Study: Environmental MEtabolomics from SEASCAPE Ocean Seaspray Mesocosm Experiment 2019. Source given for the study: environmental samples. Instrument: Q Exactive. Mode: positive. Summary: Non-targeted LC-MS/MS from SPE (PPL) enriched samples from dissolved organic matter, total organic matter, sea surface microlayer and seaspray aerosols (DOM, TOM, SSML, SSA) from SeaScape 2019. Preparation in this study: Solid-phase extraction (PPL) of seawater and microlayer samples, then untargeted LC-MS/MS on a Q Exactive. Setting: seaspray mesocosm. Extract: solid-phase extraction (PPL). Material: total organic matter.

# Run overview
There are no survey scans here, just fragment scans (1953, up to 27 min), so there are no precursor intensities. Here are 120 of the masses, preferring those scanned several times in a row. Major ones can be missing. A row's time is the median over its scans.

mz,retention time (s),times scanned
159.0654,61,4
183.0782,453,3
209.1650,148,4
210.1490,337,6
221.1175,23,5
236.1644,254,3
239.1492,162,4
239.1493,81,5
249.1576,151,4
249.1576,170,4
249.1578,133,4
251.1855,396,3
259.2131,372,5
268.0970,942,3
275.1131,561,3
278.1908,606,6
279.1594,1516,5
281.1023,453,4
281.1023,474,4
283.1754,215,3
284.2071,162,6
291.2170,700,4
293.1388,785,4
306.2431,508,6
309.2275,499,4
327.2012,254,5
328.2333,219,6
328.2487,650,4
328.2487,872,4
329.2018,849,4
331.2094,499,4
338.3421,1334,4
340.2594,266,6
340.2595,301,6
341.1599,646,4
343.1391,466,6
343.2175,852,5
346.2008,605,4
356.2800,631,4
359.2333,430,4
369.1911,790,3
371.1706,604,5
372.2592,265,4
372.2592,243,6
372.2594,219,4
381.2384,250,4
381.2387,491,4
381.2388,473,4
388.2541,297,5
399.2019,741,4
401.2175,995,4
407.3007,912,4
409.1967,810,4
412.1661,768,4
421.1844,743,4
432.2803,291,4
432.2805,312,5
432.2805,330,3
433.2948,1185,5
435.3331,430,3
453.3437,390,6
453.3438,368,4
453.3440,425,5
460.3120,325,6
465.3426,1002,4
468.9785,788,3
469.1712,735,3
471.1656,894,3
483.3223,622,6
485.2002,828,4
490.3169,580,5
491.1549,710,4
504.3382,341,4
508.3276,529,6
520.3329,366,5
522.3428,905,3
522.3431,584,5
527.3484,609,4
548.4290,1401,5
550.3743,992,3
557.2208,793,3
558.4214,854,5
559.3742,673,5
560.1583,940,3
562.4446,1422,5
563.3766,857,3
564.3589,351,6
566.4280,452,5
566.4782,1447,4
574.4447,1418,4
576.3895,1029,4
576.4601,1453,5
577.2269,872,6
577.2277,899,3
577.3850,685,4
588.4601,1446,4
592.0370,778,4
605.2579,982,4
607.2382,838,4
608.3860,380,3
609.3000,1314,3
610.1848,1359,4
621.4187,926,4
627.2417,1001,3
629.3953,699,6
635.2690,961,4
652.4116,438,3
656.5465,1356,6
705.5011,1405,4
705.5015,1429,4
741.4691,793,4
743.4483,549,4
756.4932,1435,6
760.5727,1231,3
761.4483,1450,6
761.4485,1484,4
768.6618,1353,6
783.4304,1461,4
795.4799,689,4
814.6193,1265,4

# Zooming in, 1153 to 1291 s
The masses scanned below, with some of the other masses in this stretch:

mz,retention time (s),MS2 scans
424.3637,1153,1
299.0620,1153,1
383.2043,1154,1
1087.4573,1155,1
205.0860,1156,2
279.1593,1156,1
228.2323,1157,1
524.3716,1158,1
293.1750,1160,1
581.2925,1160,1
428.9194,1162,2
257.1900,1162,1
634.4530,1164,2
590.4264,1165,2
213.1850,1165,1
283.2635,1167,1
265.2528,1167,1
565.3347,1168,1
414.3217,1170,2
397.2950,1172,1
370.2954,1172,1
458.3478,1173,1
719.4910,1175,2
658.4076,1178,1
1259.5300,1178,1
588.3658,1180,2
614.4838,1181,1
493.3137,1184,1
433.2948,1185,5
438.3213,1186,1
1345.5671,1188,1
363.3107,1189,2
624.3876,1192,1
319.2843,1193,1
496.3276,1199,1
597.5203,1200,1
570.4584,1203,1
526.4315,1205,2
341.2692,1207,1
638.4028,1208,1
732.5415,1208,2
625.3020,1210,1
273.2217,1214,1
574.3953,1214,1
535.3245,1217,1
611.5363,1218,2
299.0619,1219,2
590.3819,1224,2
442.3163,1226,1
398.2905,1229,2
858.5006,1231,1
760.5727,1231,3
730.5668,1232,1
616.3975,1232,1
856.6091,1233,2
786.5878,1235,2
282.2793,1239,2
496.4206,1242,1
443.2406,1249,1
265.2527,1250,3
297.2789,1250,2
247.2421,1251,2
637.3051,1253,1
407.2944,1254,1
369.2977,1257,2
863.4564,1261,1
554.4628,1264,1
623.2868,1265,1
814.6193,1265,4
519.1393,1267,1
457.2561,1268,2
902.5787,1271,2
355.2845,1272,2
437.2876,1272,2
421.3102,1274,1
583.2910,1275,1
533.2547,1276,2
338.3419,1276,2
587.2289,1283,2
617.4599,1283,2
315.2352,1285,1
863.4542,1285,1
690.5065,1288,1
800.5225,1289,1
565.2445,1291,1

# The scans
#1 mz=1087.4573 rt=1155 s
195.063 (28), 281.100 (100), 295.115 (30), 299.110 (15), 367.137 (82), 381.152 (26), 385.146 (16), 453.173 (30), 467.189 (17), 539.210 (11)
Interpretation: Tentative composition C49H76NaO25+. Estimated probability 0.51.
Assigned peaks:
m/z 195.063 C8H12NaO4+
m/z 281.100 C12H18NaO6+
m/z 295.115 C13H20NaO6+
m/z 299.110 C12H20NaO7+
m/z 367.137 C16H24NaO8+
m/z 381.152 C17H26NaO8+
m/z 385.146 C16H26NaO9+
m/z 453.173 C20H30NaO10+
m/z 467.189 C21H32NaO10+

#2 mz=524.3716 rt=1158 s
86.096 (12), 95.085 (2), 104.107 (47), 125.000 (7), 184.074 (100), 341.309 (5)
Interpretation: Lipid: LPC 18:0 (C26H54NO7P, [M+H]+).
Assigned peaks:
m/z 86.096 C5H12N+
m/z 104.107 C5H14NO+
m/z 125.000 C2H6O4P+
m/z 184.074 C5H15NO4P+

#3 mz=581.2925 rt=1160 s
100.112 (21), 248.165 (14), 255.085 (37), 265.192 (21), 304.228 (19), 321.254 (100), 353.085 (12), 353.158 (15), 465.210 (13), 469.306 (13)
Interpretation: C28H46NaO11+; most likely C28H46O11 as [M+Na]+. No structure assigned. A better scan would help confirm this. Estimated probability 0.88.
Assigned peaks:
m/z 255.085 C10H16NaO6+
m/z 353.085 C14H18NaO9+
m/z 353.158 C16H26NaO7+
m/z 465.210 C22H34NaO9+ loss of C6H12O2

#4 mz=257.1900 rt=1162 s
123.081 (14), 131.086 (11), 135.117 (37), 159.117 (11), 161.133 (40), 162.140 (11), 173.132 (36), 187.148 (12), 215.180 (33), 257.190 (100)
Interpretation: Ion formula C18H25O+; adduct and structure open. Estimated probability 1.00.
Assigned peaks:
m/z 123.081 C8H11O+ loss of C10H14
m/z 131.086 C10H11+ loss of C8H14O
m/z 135.117 C10H15+ loss of C8H10O
m/z 159.117 C12H15+ loss of C6H10O
m/z 161.133 C12H17+ loss of C6H8O
m/z 162.140 C12H18+•
m/z 173.132 C13H17+ loss of C5H8O
m/z 187.148 C14H19+ loss of C4H6O
m/z 215.180 C16H23+ loss of C2H2O
m/z 257.190 C18H25O+ (precursor)

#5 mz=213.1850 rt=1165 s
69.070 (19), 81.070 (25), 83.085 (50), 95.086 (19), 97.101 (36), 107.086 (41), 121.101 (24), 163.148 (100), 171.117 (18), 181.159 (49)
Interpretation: Ion formula C13H25O2+; adduct and structure open. Estimated probability 1.00.
Structure candidates for C13H26O3 [M+H-H2O]+, most likely first:
methyl 5-hydroxydodecanoate, CCCCCCCC(O)CCCC(=O)OC, p=0.07
methyl 10-hydroxydodecanoate, CCC(O)CCCCCCCCC(=O)OC, p=0.05
methyl 4-hydroxydodecanoate, CCCCCCCCC(O)CCC(=O)OC, p=0.03
none of these, p=0.85
Assigned peaks:
m/z 69.070 C5H9+ loss of C8H16O2
m/z 81.070 C6H9+ loss of C7H16O2
m/z 83.085 C6H11+ loss of C7H14O2
m/z 95.086 C7H11+ loss of C6H14O2
m/z 97.101 C7H13+ loss of C6H12O2
m/z 107.086 C8H11+
m/z 163.148 C12H19+
m/z 181.159 C12H21O+ loss of CH4O

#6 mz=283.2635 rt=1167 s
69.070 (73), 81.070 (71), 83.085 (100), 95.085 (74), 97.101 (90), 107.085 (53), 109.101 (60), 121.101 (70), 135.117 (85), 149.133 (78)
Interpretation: Ion formula C18H35O2+; adduct and structure open. Estimated probability 1.00.
Assigned peaks:
m/z 69.070 C5H9+
m/z 81.070 C6H9+
m/z 83.085 C6H11+
m/z 95.085 C7H11+ loss of C11H24O2
m/z 97.101 C7H13+ loss of C11H22O2
m/z 107.085 C8H11+
m/z 109.101 C8H13+ loss of C10H22O2
m/z 121.101 C9H13+
m/z 135.117 C10H15+
m/z 149.133 C11H17+

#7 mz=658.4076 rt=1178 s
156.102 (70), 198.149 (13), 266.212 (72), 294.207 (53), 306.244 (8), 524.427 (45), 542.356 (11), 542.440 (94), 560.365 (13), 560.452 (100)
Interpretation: Low-mass fragments fit 156.102 C8H14NO2+.

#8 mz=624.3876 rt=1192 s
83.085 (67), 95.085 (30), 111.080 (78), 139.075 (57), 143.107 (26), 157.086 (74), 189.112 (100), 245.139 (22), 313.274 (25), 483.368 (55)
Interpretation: Ion formula C30H59NO10P+; adduct and structure open. Estimated probability 1.00. Likely class: Glycerophospholipids.
Assigned peaks:
m/z 83.085 C6H11+
m/z 95.085 C7H11+
m/z 111.080 C7H11O+
m/z 139.075 C8H11O2+
m/z 143.107 C8H15O2+
m/z 157.086 C8H13O3+
m/z 189.112 C9H17O4+
m/z 245.139 C12H21O5+
m/z 313.274 C19H37O3+
m/z 483.368 C28H51O6+ loss of C2H8NO4P

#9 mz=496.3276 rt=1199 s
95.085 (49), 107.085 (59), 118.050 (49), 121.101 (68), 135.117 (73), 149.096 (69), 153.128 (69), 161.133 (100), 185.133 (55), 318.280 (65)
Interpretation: Ion formula C27H46NO7+; adduct and structure open. Estimated probability 0.99.
Assigned peaks:
m/z 95.085 C7H11+
m/z 107.085 C8H11+
m/z 118.050 C4H8NO3+
m/z 121.101 C9H13+
m/z 135.117 C10H15+
m/z 149.096 C10H13O+
m/z 153.128 C10H17O+
m/z 161.133 C12H17+
m/z 185.133 C14H17+
m/z 318.280 C21H36NO+ loss of C6H10O6

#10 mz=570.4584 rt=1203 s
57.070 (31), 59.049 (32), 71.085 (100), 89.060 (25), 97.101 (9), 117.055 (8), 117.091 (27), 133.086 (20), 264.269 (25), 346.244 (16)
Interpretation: Ion formula C29H64NO9+; adduct and structure open. Estimated probability 1.00. Likely class: Organooxygen compounds.
Assigned peaks:
m/z 57.070 C4H9+
m/z 59.049 C3H7O+
m/z 71.085 C5H11+
m/z 89.060 C4H9O2+
m/z 97.101 C7H13+
m/z 117.055 C5H9O3+
m/z 117.091 C6H13O2+
m/z 133.086 C6H13O3+
m/z 264.269 C18H34N+

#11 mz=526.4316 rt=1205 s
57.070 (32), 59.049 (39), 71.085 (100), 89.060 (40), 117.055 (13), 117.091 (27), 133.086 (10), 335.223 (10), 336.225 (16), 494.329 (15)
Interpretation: C27H60NO8+; most likely C27H56O8 as [M+NH4]+. No structure assigned. Estimated probability 0.93. Likely class: Organooxygen compounds.
Structure candidates for C27H56O8 [M+NH4]+, most likely first:
CCCCCCCCOCC(C)OCC(C)OCC(C)OCC(C)OCC(C)OCCOCCO (in silico), p=0.15
CCCCCCCCCCCCCOCCOCCOCCOCCOCCOCCOCCO, p=0.03
none of these, p=0.82
Assigned peaks:
m/z 57.070 C4H9+
m/z 59.049 C3H7O+
m/z 71.085 C5H11+
m/z 117.055 C5H9O3+
m/z 117.091 C6H13O2+

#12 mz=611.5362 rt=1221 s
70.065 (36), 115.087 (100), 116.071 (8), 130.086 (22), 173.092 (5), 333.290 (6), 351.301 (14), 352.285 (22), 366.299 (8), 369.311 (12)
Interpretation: Tentatively 5-amino-2-(7-octadecanoyloxytridecanoylamino)pentanoic acid, CCCCCCCCCCCCCCCCCC(=O)OC(CCCCCC)CCCCCC(=O)NC(CCCN)C(=O)O or a related isomer (C36H70N2O5, [M+H]+). Estimated probability 0.52. Likely class: Carboxylic acids and derivatives.
Assigned peaks:
m/z 70.065 C4H8N+
m/z 115.087 C5H11N2O+
m/z 116.071 C5H10NO2+
m/z 130.086 C6H12NO2+
m/z 173.092 C7H13N2O3+
m/z 333.290 C21H37N2O+
m/z 351.301 C21H39N2O2+
m/z 352.285 C21H38NO3+
m/z 366.299 C22H40NO3+
m/z 369.311 C21H41N2O3+

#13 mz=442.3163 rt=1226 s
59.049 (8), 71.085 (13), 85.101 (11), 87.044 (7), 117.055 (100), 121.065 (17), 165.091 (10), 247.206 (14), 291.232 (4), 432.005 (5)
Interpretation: Tentatively CCCCCCCCCc1ccc(OCCOCCOCCOCC(=O)OC)cc1 or a related isomer (C24H40O6, [M+NH4]+). Estimated probability 0.52. Likely class: Phenol ethers.
Structure candidates for C24H40O6 [M+NH4]+, most likely first:
CCCCCCCCCc1ccc(OCCOCCOCCOCC(=O)OC)cc1, p=0.43
CCCCCCC(C)(C)c1ccc(OCCOCCOCCOCC(=O)OC)cc1 (in silico), p=0.04
none of these, p=0.53
Assigned peaks:
m/z 59.049 C3H7O+
m/z 71.085 C5H11+
m/z 85.101 C6H13+
m/z 87.044 C4H7O2+
m/z 117.055 C5H9O3+
m/z 121.065 C8H9O+
m/z 165.091 C10H13O2+
m/z 247.206 C17H27O+ loss of C7H17NO5
m/z 291.232 C19H31O2+ loss of C5H13NO4

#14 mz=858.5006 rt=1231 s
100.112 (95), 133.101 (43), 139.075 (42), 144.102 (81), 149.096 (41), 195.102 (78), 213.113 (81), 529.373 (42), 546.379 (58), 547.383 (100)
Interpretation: Tentative composition C47H72NO13+. Estimated probability 0.89.
Assigned peaks:
m/z 100.112 C6H14N+
m/z 133.101 C10H13+
m/z 139.075 C8H11O2+
m/z 144.102 C7H14NO2+
m/z 149.096 C10H13O+
m/z 195.102 C11H15O3+
m/z 213.113 C11H17O4+
m/z 529.373 C29H53O8+
m/z 546.379 C32H52NO6+
m/z 547.383 C29H55O9+

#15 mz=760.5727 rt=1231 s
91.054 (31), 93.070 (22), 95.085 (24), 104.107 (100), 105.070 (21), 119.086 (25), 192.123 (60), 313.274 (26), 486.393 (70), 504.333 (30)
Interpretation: C45H78NO8+; most likely C45H77NO8 as [M+H]+. No structure assigned. Estimated probability 0.72. Likely class: Glycerolipids.
Assigned peaks:
m/z 91.054 C7H7+
m/z 93.070 C7H9+
m/z 95.085 C7H11+
m/z 104.107 C5H14NO+
m/z 105.070 C8H9+
m/z 119.086 C9H11+
m/z 192.123 C8H18NO4+
m/z 313.274 C19H37O3+
m/z 486.393 C31H52NO3+
m/z 504.333 C29H46NO6+

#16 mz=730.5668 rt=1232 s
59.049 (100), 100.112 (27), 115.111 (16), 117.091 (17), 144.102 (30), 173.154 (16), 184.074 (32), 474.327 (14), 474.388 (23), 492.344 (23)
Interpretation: Low-mass fragments fit 173.154 C10H21O2+, 144.102 C7H14NO2+, 117.091 C6H13O2+, 115.111 C7H15O+, 100.112 C6H14N+, 59.049 C3H7O+.

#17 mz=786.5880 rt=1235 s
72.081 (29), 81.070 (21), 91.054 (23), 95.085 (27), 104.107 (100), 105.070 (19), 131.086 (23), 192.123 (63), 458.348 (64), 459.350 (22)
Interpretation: Tentative composition C47H80NO8+.
Assigned peaks:
m/z 72.081 C4H10N+
m/z 81.070 C6H9+
m/z 91.054 C7H7+
m/z 95.085 C7H11+
m/z 104.107 C5H14NO+
m/z 105.070 C8H9+
m/z 131.086 C10H11+
m/z 192.123 C8H18NO4+
m/z 458.348 C25H48NO6+

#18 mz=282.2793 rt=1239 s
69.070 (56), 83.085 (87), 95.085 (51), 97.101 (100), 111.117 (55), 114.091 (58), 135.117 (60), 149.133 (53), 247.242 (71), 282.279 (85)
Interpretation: Tentatively the lipid FA 18:1 amide (C18H35NO, [M+H]+). Estimated probability 0.52.
Assigned peaks:
m/z 69.070 C5H9+
m/z 83.085 C6H11+ loss of C12H25NO
m/z 95.085 C7H11+ loss of C11H25NO
m/z 97.101 C7H13+ loss of C11H23NO
m/z 111.117 C8H15+ loss of C10H21NO
m/z 114.091 C6H12NO+ loss of C12H24
m/z 135.117 C10H15+
m/z 149.133 C11H17+
m/z 247.242 C18H31+ loss of H2O + NH3
m/z 282.279 C18H36NO+ (precursor)

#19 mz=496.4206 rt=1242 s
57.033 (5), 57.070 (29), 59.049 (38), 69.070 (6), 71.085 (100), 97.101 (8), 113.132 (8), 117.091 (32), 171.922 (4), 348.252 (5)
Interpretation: C26H58NO7+; most likely C26H54O7 as [M+NH4]+. No structure assigned. Estimated probability 0.95. Likely class: Organooxygen compounds.
Structure candidates for C26H54O7 [M+NH4]+, most likely first:
CCCCCCCCOCC(C)OCC(C)OCC(C)OCC(C)OCC(C)OCC(C)O (in silico), p=0.14
CCCCC(CC)COCC(C)OCC(C)OCC(C)OCC(C)OCC(C)OCC(C)O (in silico), p=0.06
CCCCCCCCOC(C)COC(C)COC(C)COC(C)COC(C)COC(C)CO, p=0.04
none of these, p=0.76
Assigned peaks:
m/z 57.033 C3H5O+
m/z 57.070 C4H9+
m/z 59.049 C3H7O+
m/z 69.070 C5H9+
m/z 71.085 C5H11+
m/z 97.101 C7H13+
m/z 113.132 C8H17+
m/z 117.091 C6H13O2+

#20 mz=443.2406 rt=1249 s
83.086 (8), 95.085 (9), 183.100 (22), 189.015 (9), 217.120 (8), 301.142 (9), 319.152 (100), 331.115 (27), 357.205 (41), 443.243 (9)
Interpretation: C24H36NaO6+; most likely C24H36O6 as [M+Na]+. No structure assigned. Estimated probability 0.90. Likely class: Benzene and substituted derivatives.
Assigned peaks:
m/z 83.086 C6H11+
m/z 95.085 C7H11+
m/z 183.100 C8H16NaO3+
m/z 189.015 C8H6NaO4+
m/z 217.120 C12H18NaO2+
m/z 301.142 C16H22NaO4+ loss of C8H14O2
m/z 319.152 C16H24NaO5+ loss of C8H12O
m/z 331.115 C16H20NaO6+ loss of C8H16
m/z 357.205 C20H30NaO4+ loss of C4H6O2
m/z 443.243 C24H36NaO6+ (precursor)

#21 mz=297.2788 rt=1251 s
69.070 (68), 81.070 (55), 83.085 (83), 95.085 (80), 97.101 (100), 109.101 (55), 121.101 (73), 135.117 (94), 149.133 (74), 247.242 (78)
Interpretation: Tentatively the lipid FA 18:1 methyl ester (C19H36O2, [M+H]+). Estimated probability 0.64.
Assigned peaks:
m/z 69.070 C5H9+
m/z 81.070 C6H9+
m/z 83.085 C6H11+
m/z 95.085 C7H11+
m/z 97.101 C7H13+
m/z 109.101 C8H13+ loss of C11H24O2
m/z 121.101 C9H13+
m/z 135.117 C10H15+
m/z 149.133 C11H17+
m/z 247.242 C18H31+

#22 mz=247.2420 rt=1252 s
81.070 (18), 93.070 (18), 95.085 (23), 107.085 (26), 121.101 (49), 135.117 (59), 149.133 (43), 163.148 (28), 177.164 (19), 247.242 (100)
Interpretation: Ion formula C18H31+; adduct and structure open. Estimated probability 1.00.
Assigned peaks:
m/z 81.070 C6H9+ loss of C12H22
m/z 93.070 C7H9+ loss of C11H22
m/z 95.085 C7H11+ loss of C11H20
m/z 107.085 C8H11+ loss of C10H20
m/z 121.101 C9H13+ loss of C9H18
m/z 135.117 C10H15+ loss of C8H16
m/z 149.133 C11H17+ loss of C7H14
m/z 163.148 C12H19+ loss of C6H12
m/z 177.164 C13H21+ loss of C5H10
m/z 247.242 C18H31+ (precursor)

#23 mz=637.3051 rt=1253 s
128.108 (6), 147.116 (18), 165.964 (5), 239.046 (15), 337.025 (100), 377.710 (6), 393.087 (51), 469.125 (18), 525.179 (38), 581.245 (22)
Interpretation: Tentatively CC(C)(C)c1ccc(OP2(=O)OCC3(CO2)COP(=O)(Oc2ccc(C(C)(C)C)cc2C(C)(C)C)OC3)c(C(C)(C)C)c1 (C33H50O8P2, [M+H]+). Estimated probability 0.62.
Structure candidates for C33H50O8P2 [M+H]+, most likely first:
CC(C)(C)c1ccc(OP2(=O)OCC3(CO2)COP(=O)(Oc2ccc(C(C)(C)C)cc2C(C)(C)C)OC3)c(C(C)(C)C)c1, p=0.62
none of these, p=0.38
Assigned peaks:
m/z 147.116 C11H15+
m/z 239.046 C11H12O4P+
m/z 337.025 C11H15O8P2+
m/z 393.087 C15H23O8P2+
m/z 525.179 C25H35O8P2+ loss of C8H16
m/z 581.245 C29H43O8P2+ loss of C4H8

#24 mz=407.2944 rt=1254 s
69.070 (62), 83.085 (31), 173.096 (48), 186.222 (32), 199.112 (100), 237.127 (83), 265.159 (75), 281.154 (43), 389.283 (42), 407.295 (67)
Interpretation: Ion formula C28H39O2+; adduct and structure open. Estimated probability 0.97.
Assigned peaks:
m/z 69.070 C5H9+
m/z 83.085 C6H11+
m/z 173.096 C12H13O+
m/z 199.112 C14H15O+
m/z 237.127 C17H17O+ loss of C11H22O
m/z 265.159 C19H21O+ loss of C9H18O
m/z 281.154 C19H21O2+ loss of C9H18
m/z 389.283 C28H37O+ loss of H2O
m/z 407.295 C28H39O2+ (precursor)

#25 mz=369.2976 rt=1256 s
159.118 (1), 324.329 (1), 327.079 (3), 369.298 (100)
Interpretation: Tentative composition C20H42NaO4+. This ion alone may not settle the call.

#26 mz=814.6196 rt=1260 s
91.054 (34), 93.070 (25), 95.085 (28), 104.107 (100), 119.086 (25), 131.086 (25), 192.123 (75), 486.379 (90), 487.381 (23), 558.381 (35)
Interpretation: Low-mass fragments fit 131.086 C10H11+, 119.086 C9H11+, 104.107 C5H14NO+, 95.085 C7H11+, 93.070 C7H9+, 91.054 C7H7+.

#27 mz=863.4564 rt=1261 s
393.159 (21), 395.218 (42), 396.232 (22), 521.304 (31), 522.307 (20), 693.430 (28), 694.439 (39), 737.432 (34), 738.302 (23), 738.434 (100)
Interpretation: C47H68NaO13+; most likely C47H68O13 as [M+Na]+. No structure assigned. This ion alone may not settle the call. Estimated probability 0.89.
Assigned peaks:
m/z 393.159 C13H29O13+
m/z 395.218 C23H32NaO4+
m/z 521.304 C34H42NaO3+

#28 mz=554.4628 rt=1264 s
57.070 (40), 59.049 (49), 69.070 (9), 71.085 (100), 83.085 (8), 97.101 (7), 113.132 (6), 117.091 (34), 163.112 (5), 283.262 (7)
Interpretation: C29H64NO8+; most likely C29H60O8 as [M+NH4]+. No structure assigned. Estimated probability 0.94. Likely class: Organooxygen compounds.
Structure candidates for C29H60O8 [M+NH4]+, most likely first:
CCCCCCCCOCC(C)OCC(C)OCC(C)OCC(C)OCC(C)OCC(C)OCC(C)O (in silico), p=0.14
CCCCC(CC)COCC(C)OCC(C)OCC(C)OCC(C)OCC(C)OCC(C)OCC(C)O (in silico), p=0.06
none of these, p=0.80
Assigned peaks:
m/z 57.070 C4H9+
m/z 59.049 C3H7O+
m/z 69.070 C5H9+
m/z 71.085 C5H11+
m/z 83.085 C6H11+
m/z 97.101 C7H13+
m/z 113.132 C8H17+
m/z 117.091 C6H13O2+
m/z 163.112 C11H15O+

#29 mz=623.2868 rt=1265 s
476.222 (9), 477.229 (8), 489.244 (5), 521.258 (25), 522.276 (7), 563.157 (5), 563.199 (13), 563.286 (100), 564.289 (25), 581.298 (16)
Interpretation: Tentative composition C36H39N4O6+. A better scan would help confirm this.

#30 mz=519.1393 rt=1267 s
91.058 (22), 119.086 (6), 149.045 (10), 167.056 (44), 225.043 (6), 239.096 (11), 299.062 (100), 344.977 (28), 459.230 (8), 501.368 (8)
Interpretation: Reads as siloxane background ion. Estimated probability 0.95.

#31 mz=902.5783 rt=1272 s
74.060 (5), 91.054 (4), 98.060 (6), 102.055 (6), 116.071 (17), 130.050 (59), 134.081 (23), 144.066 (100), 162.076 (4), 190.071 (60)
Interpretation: Tentative composition C55H76N5O6+. This ion alone may not settle the call. Estimated probability 0.50.
Assigned peaks:
m/z 74.060 C3H8NO+
m/z 91.054 C7H7+
m/z 98.060 C5H8NO+
m/z 102.055 C4H8NO2+
m/z 116.071 C5H10NO2+
m/z 130.050 C5H8NO3+
m/z 134.081 C5H12NO3+
m/z 144.066 C6H10NO3+
m/z 190.071 C7H12NO5+

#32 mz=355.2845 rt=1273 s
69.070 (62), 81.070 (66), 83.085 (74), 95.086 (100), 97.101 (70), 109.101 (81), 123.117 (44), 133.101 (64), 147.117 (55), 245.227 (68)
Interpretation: C21H39O4+; most likely C21H38O4 as [M+H]+. No structure assigned. Estimated probability 0.94.
Assigned peaks:
m/z 69.070 C5H9+
m/z 81.070 C6H9+
m/z 83.085 C6H11+
m/z 95.086 C7H11+
m/z 97.101 C7H13+
m/z 109.101 C8H13+
m/z 123.117 C9H15+
m/z 133.101 C10H13+
m/z 147.117 C11H15+
m/z 245.227 C18H29+

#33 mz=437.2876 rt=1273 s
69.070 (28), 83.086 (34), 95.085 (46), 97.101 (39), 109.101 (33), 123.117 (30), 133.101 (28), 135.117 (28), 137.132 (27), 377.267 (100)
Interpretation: C23H42NaO6+; most likely C23H42O6 as [M+Na]+. No structure assigned. Estimated probability 0.91.
Assigned peaks:
m/z 69.070 C5H9+
m/z 83.086 C6H11+
m/z 95.085 C7H11+
m/z 97.101 C7H13+
m/z 109.101 C8H13+
m/z 123.117 C9H15+
m/z 133.101 C10H13+
m/z 135.117 C10H15+
m/z 137.132 C10H17+
m/z 377.267 C21H38NaO4+ loss of C2H4O2

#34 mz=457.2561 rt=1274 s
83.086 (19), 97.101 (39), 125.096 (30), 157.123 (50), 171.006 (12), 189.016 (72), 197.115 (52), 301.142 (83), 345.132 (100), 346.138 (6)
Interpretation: C25H38NaO6+; most likely C25H38O6 as [M+Na]+. No structure assigned. Estimated probability 0.94. Likely class: Benzene and substituted derivatives.
Assigned peaks:
m/z 83.086 C6H11+
m/z 97.101 C7H13+
m/z 125.096 C8H13O+
m/z 157.123 C9H17O2+
m/z 189.016 C8H6NaO4+
m/z 197.115 C9H18NaO3+
m/z 301.142 C16H22NaO4+ loss of C9H16O2
m/z 345.132 C17H22NaO6+ loss of C8H16

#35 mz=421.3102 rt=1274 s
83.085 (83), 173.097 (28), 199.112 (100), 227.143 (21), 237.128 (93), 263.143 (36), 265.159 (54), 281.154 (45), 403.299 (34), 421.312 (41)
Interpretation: Ion formula C29H41O2+; adduct and structure open. Estimated probability 0.94.
Assigned peaks:
m/z 83.085 C6H11+
m/z 173.097 C12H13O+
m/z 199.112 C14H15O+
m/z 227.143 C16H19O+ loss of C13H22O
m/z 237.128 C17H17O+ loss of C12H24O
m/z 263.143 C19H19O+ loss of C10H22O
m/z 265.159 C19H21O+ loss of C10H20O
m/z 281.154 C19H21O2+ loss of C10H20
m/z 403.299 C29H39O+ loss of H2O
m/z 421.312 C29H41O2+ (precursor)

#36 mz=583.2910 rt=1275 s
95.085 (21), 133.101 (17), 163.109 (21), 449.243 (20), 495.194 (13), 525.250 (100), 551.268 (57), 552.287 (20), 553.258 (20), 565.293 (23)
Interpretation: Low-mass fragments fit 133.101 C10H13+.

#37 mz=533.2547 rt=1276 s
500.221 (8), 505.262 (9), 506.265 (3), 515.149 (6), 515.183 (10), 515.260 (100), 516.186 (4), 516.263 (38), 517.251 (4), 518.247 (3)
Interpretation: Tentative composition C33H33N4O3+. A better scan would help confirm this. Some main peaks are unassigned, so the spectrum may be mixed.

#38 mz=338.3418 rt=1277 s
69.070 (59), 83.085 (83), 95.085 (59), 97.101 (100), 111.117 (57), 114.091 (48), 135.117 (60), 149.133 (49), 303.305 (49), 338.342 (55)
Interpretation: C22H44NO+; most likely C22H43NO as [M+H]+. No structure assigned. Estimated probability 0.96. Likely class: Fatty Acyls.
Assigned peaks:
m/z 69.070 C5H9+
m/z 83.085 C6H11+
m/z 95.085 C7H11+
m/z 97.101 C7H13+
m/z 111.117 C8H15+
m/z 114.091 C6H12NO+
m/z 135.117 C10H15+
m/z 149.133 C11H17+
m/z 303.305 C22H39+ loss of H2O + NH3
m/z 338.342 C22H44NO+ (precursor)

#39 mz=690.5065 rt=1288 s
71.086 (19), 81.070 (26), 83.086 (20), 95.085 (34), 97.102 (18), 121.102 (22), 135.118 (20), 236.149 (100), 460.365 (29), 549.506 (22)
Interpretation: Ion formula C37H73NO8P+; adduct and structure open. Estimated probability 0.95. Likely class: Glycerophospholipids.
Assigned peaks:
m/z 71.086 C5H11+
m/z 81.070 C6H9+
m/z 83.086 C6H11+
m/z 95.085 C7H11+
m/z 97.102 C7H13+
m/z 121.102 C9H13+
m/z 135.118 C10H15+
m/z 236.149 C10H22NO5+

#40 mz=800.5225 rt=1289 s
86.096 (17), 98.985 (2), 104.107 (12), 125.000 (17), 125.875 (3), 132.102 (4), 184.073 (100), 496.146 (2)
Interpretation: phosphatidylcholine; PC 38:9; C46H74NO8P; [M+H]+.
Assigned peaks:
m/z 86.096 C5H12N+
m/z 104.107 C5H14NO+
m/z 125.000 C2H6O4P+
m/z 132.102 C6H14NO2+
m/z 184.073 C5H15NO4P+

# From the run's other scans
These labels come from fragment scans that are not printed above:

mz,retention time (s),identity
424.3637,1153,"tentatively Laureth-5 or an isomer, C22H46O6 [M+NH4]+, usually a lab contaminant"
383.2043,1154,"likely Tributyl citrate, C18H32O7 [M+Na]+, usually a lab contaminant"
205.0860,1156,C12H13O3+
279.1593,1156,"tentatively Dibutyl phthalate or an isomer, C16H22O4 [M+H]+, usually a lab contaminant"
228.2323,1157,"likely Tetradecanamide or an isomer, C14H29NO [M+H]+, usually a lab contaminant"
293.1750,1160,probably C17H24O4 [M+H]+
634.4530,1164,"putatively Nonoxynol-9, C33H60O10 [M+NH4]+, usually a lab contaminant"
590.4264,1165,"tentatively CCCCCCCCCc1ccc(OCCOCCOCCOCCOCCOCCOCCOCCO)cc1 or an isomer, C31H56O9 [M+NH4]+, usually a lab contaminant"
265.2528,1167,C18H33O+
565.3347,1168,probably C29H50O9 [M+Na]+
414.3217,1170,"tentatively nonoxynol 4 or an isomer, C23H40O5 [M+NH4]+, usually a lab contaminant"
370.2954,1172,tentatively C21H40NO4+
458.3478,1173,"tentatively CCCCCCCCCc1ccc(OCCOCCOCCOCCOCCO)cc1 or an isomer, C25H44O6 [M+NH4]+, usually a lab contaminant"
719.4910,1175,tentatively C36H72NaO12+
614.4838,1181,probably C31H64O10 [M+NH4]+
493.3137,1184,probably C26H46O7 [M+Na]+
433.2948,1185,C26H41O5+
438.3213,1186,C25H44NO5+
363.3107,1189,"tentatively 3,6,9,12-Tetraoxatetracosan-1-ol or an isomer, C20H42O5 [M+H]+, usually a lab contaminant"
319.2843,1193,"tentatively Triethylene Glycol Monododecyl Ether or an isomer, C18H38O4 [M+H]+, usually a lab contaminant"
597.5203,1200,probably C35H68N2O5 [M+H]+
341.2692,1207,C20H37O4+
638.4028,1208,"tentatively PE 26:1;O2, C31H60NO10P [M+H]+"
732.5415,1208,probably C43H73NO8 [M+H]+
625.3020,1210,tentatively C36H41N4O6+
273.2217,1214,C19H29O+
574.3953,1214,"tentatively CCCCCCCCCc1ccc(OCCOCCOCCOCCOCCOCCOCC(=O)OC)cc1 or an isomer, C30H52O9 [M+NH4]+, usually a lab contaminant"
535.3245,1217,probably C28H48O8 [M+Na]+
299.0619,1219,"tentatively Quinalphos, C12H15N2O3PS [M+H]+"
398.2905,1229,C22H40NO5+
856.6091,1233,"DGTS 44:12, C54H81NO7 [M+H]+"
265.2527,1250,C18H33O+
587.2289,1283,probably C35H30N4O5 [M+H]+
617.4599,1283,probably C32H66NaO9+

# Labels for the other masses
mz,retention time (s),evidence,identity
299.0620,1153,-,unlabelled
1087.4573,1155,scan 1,tentatively C49H76NaO25+
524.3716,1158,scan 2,"LPC 18:0, C26H54NO7P [M+H]+"
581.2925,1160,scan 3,probably C28H46O11 [M+Na]+
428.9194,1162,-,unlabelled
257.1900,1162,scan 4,C18H25O+
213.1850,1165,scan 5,C13H25O2+
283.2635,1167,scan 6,C18H35O2+
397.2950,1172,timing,"probably [M+H]+ of the molecule that gives 414.3217 (tentatively nonoxynol 4 or an isomer), usually a lab contaminant"
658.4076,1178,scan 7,unlabelled
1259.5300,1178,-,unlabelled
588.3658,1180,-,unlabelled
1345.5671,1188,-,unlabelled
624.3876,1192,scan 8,C30H59NO10P+
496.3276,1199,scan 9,C27H46NO7+
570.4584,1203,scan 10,C29H64NO9+
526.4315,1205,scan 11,probably C27H56O8 [M+NH4]+
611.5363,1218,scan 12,"tentatively 5-amino-2-(7-octadecanoyloxytridecanoylamino)pentanoic acid or an isomer, C36H70N2O5 [M+H]+"
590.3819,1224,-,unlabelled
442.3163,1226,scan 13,"tentatively CCCCCCCCCc1ccc(OCCOCCOCCOCC(=O)OC)cc1 or an isomer, C24H40O6 [M+NH4]+, usually a lab contaminant"
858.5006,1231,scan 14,tentatively C47H72NO13+
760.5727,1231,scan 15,probably C45H77NO8 [M+H]+
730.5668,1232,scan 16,unlabelled
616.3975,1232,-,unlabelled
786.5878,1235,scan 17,tentatively C47H80NO8+
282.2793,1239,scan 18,"tentatively FA 18:1 amide, C18H35NO [M+H]+, usually a lab contaminant"
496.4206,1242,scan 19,probably C26H54O7 [M+NH4]+
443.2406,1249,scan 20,probably C24H36O6 [M+Na]+
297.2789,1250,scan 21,"tentatively FA 18:1 methyl ester, C19H36O2 [M+H]+"
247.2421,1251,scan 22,C18H31+
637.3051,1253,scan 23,"tentatively CC(C)(C)c1ccc(OP2(=O)OCC3(CO2)COP(=O)(Oc2ccc(C(C)(C)C)cc2C(C)(C)C)OC3)c(C(C)(C)C)c1, C33H50O8P2 [M+H]+, usually a lab contaminant"
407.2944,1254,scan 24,C28H39O2+
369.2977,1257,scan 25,tentatively C20H42NaO4+
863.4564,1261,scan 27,probably C47H68O13 [M+Na]+
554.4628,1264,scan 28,probably C29H60O8 [M+NH4]+
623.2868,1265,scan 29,tentatively C36H39N4O6+
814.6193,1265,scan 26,unlabelled
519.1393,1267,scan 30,probably a siloxane background ion
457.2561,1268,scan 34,probably C25H38O6 [M+Na]+
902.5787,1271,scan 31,tentatively C55H76N5O6+
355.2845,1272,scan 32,probably C21H38O4 [M+H]+
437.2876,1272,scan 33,probably C23H42O6 [M+Na]+
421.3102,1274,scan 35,C29H41O2+
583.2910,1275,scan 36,unlabelled
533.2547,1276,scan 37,tentatively C33H33N4O3+ (the spectrum may be mixed)
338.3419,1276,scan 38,probably C22H43NO [M+H]+
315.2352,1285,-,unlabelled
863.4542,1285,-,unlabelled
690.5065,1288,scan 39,C37H73NO8P+
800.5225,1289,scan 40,"PC 38:9, C46H74NO8P [M+H]+"
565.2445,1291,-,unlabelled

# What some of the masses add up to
- At 1170 s, 2 masses probably come from one molecule, tentatively nonoxynol 4 or an isomer (C23H40O5), usually a lab contaminant: 414.3217 [M+NH4]+ and 397.2950 [M+H]+.